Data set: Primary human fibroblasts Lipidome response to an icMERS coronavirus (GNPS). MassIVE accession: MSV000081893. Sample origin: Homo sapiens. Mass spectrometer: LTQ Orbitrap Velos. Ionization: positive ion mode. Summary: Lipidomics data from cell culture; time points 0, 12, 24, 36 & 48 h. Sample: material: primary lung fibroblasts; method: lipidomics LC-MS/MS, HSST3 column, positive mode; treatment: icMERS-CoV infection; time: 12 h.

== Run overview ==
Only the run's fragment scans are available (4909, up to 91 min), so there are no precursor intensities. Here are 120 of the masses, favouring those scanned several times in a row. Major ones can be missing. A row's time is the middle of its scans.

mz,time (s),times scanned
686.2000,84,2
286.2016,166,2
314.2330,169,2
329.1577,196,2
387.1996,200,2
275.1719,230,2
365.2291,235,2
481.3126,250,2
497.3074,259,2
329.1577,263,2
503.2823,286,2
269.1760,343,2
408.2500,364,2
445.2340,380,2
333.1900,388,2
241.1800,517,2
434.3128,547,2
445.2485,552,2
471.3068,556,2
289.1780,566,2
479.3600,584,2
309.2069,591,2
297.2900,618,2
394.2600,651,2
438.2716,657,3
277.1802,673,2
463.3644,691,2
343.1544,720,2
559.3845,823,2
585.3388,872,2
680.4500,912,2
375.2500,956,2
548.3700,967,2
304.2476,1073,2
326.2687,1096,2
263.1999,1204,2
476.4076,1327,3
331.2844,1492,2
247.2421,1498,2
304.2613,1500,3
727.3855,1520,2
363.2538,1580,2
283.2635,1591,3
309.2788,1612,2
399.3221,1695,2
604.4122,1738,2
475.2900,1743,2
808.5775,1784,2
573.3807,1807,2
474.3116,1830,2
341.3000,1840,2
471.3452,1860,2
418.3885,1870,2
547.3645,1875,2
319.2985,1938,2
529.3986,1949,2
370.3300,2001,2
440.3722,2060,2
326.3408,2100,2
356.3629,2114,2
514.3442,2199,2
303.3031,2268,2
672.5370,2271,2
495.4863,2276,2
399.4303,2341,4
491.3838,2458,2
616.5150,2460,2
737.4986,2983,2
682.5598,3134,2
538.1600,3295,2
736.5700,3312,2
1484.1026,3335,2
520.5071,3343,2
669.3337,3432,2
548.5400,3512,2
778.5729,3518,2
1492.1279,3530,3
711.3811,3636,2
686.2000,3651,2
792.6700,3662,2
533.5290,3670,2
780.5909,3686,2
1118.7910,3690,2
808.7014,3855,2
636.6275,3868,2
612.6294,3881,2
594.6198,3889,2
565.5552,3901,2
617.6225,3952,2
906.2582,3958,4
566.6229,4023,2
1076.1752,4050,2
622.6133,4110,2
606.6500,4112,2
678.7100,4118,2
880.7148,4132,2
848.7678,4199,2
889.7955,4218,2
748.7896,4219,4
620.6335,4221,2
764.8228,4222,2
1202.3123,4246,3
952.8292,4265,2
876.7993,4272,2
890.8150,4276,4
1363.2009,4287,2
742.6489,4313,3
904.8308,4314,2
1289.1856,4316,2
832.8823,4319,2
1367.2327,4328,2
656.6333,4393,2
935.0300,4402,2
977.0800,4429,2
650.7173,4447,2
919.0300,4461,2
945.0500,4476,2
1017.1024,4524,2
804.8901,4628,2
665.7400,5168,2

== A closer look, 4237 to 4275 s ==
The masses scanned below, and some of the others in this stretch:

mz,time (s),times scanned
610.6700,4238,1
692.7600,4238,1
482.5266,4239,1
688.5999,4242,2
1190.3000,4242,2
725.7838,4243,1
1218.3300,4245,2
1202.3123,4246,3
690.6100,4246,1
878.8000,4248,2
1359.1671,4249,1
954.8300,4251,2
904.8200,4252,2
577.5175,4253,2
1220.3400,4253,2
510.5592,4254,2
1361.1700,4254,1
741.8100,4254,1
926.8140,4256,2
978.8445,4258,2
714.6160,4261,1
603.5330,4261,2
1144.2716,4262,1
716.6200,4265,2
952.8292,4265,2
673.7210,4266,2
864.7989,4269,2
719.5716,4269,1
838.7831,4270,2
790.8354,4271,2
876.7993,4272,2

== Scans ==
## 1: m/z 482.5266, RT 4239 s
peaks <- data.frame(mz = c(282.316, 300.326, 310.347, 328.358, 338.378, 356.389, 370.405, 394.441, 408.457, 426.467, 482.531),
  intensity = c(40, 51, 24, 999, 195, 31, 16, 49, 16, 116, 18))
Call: Best ion formula, uncertain: C32H68NO+. This scan alone may not settle the call. (p = 0.80).
Peaks:
  m/z 300.326 C19H42NO+
  m/z 328.358 C21H46NO+
  m/z 338.378 C23H48N+
  m/z 394.441 C27H56N+ loss of C5H12O
  m/z 426.467 C28H60NO+ loss of C4H8
  m/z 482.531 precursor

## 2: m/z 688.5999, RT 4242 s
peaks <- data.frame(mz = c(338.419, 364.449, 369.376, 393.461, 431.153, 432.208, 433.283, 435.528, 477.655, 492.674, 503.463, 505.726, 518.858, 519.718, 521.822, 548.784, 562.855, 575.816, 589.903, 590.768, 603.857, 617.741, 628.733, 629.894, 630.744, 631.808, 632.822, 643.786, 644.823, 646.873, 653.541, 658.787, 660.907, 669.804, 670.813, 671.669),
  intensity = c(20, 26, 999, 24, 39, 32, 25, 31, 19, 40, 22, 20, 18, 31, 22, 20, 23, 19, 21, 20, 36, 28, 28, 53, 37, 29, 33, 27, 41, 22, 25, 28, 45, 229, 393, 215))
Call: Best ion formula, uncertain: C47H78NO2+. This scan alone may not settle the call. (p = 0.69).
Peaks:
  m/z 369.376 C24H49O2+

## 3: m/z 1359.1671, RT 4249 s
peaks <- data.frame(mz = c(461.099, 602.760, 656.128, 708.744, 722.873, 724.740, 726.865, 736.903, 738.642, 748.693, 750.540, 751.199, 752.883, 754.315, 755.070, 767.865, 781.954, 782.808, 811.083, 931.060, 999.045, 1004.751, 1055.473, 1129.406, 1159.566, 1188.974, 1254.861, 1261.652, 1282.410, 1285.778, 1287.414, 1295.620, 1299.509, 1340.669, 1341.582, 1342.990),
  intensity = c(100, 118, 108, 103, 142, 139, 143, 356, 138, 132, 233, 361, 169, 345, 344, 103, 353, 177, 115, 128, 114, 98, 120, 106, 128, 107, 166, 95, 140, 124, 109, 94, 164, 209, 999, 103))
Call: Best ion formula, uncertain: C94H152NO4+. Another ion of the same compound would help confirm this. Some main peaks are unassigned, so the spectrum may be mixed.

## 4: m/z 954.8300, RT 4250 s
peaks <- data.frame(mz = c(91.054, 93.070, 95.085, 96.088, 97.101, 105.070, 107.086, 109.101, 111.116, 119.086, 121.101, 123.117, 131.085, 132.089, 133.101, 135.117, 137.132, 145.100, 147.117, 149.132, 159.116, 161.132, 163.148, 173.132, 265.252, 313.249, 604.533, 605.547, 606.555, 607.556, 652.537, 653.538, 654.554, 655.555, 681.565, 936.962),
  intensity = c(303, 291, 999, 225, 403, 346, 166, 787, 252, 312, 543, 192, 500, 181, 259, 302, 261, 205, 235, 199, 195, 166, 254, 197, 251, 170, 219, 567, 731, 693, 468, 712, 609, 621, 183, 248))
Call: Fragments with one fitting formula: 163.148 C12H19+, 147.117 C11H15+, 133.101 C10H13+, 131.085 C10H11+, 123.117 C9H15+, 119.086 C9H11+, 111.116 C8H15+, 109.101 C8H13+, 107.086 C8H11+, 97.101 C7H13+, 95.085 C7H11+, 93.070 C7H9+, 91.054 C7H7+.

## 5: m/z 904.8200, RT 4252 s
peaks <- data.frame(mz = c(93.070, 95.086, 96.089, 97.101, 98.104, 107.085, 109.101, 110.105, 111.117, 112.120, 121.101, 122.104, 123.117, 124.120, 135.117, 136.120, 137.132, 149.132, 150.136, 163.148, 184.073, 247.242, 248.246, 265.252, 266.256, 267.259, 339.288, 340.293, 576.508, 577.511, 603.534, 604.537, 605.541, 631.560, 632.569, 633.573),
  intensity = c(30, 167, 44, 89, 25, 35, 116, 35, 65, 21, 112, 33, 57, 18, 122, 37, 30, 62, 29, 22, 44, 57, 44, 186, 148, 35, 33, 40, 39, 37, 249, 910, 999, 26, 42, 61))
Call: Best ion formula, uncertain: C57H108NO6+. What was isolated is the M+2 isotope of that ion. (p = 0.79)

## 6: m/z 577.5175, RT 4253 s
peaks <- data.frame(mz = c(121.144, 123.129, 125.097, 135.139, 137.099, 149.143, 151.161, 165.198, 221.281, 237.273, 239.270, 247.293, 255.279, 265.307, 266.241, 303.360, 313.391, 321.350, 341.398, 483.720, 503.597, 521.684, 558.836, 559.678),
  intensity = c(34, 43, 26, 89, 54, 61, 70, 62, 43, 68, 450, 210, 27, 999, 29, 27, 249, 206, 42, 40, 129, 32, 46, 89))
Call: Best ion formula, uncertain: C37H69O4+. This scan alone may not settle the call.

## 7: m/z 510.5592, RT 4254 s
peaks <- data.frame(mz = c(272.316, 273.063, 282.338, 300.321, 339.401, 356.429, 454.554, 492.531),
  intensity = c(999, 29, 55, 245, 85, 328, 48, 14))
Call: The ion is C34H72NO+. This scan alone may not settle the call. Some main peaks are unassigned, so the spectrum may be mixed.

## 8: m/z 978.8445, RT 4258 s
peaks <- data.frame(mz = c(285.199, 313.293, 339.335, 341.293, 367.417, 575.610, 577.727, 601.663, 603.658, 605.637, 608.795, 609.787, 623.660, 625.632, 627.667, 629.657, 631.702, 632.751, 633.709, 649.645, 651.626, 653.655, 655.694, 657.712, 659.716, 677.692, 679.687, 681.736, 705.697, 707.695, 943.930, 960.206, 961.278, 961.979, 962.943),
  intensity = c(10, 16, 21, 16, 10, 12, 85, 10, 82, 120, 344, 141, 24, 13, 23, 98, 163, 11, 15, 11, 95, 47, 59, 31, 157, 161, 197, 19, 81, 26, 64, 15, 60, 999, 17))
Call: Best ion formula, uncertain: C63H112NO6+. This scan alone may not settle the call.

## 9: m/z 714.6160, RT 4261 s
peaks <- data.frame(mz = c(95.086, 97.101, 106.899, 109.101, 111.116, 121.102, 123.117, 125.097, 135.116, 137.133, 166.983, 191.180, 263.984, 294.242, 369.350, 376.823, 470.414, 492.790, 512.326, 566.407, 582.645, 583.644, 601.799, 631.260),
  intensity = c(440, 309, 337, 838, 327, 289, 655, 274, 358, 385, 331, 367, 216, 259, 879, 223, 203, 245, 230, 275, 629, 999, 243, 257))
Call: The ion is C49H80NO2+. (p = 0.97). Class: Steroids and steroid derivatives. This scan alone may not settle the call.
Peaks:
  m/z 95.086 C7H11+
  m/z 97.101 C7H13+
  m/z 109.101 C8H13+
  m/z 111.116 C8H15+
  m/z 121.102 C9H13+
  m/z 123.117 C9H15+
  m/z 125.097 C8H13O+
  m/z 135.116 C10H15+
  m/z 137.133 C10H17+
  m/z 191.180 C14H23+
  m/z 294.242 C18H32NO2+
  m/z 369.350 C27H45+

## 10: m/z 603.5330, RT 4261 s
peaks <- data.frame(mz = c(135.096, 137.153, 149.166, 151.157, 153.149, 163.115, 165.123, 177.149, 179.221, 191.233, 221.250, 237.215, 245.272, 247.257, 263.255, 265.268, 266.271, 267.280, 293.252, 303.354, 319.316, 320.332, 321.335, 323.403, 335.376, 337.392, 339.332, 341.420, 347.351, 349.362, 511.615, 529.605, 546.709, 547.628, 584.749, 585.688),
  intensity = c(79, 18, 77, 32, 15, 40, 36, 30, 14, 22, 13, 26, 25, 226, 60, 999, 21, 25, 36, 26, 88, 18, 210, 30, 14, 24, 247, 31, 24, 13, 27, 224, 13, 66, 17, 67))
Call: The ion is C39H71O4+. This scan alone may not settle the call.

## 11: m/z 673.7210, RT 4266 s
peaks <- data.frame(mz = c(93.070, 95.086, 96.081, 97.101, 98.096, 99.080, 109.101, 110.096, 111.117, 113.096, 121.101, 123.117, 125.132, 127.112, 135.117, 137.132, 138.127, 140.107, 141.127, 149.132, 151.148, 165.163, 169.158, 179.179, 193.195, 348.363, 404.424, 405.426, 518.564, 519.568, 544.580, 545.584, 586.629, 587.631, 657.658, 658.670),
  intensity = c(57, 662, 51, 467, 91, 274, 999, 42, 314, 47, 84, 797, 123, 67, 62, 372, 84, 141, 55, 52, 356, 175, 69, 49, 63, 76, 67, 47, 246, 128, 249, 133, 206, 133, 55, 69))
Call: Fragments with one fitting formula: 135.117 C10H15+, 125.132 C9H17+, 123.117 C9H15+, 121.101 C9H13+, 111.117 C8H15+, 109.101 C8H13+, 98.096 C6H12N+, 97.101 C7H13+, 96.081 C6H10N+, 95.086 C7H11+, 93.070 C7H9+.

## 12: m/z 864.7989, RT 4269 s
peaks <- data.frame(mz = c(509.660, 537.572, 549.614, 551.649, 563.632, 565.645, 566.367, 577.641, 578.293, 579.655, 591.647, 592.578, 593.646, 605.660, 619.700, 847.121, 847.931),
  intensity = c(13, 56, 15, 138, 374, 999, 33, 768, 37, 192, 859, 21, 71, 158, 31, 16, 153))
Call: The ion is C54H106NO6+. This scan alone may not settle the call.

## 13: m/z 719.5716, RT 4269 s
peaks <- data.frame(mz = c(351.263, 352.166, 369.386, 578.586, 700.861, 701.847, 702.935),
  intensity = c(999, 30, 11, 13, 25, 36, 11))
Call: Best ion formula, uncertain: C49H76NaO2+. Another ion of the same compound would help confirm this. (p = 0.55).
Peaks:
  m/z 351.263 C23H36NaO+

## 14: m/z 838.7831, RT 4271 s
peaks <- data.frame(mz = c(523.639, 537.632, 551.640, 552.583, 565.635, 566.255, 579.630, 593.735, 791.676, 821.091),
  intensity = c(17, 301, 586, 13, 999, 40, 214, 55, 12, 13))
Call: The ion is C52H104NO6+. This scan alone may not settle the call.

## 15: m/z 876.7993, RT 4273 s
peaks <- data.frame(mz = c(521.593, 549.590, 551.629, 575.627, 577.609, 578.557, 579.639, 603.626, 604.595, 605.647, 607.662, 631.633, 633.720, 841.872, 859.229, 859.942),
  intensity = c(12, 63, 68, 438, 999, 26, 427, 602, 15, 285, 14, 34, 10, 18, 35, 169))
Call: The ion is C55H106NO6+. This scan alone may not settle the call.

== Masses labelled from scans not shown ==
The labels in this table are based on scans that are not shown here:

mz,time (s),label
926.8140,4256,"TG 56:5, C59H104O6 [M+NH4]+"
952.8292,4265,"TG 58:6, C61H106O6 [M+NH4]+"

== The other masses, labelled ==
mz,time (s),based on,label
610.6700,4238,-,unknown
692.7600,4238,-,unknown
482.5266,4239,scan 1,tentatively C32H68NO+
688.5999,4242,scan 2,tentatively C47H78NO2+
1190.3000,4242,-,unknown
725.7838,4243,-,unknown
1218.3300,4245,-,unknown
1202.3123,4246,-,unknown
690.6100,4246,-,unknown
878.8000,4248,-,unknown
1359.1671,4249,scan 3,tentatively C94H152NO4+ (the spectrum may be mixed)
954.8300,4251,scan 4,unknown
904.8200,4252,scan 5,perhaps an isotope peak of C57H108NO6+
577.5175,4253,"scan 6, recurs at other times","tentatively C37H69O4+ (perhaps background, or a peak's tail)"
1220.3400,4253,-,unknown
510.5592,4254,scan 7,probably C34H72NO+ (the spectrum may be mixed)
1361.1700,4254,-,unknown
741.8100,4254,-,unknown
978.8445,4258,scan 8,tentatively C63H112NO6+
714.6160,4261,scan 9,probably C49H80NO2+
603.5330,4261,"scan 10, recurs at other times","probably C39H71O4+ (perhaps background, or a peak's tail)"
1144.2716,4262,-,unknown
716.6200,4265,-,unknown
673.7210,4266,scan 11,unknown
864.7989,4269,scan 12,probably C54H106NO6+
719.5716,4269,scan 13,tentatively C49H76NaO2+
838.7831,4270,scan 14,probably C52H104NO6+
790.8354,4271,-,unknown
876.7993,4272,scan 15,probably C55H106NO6+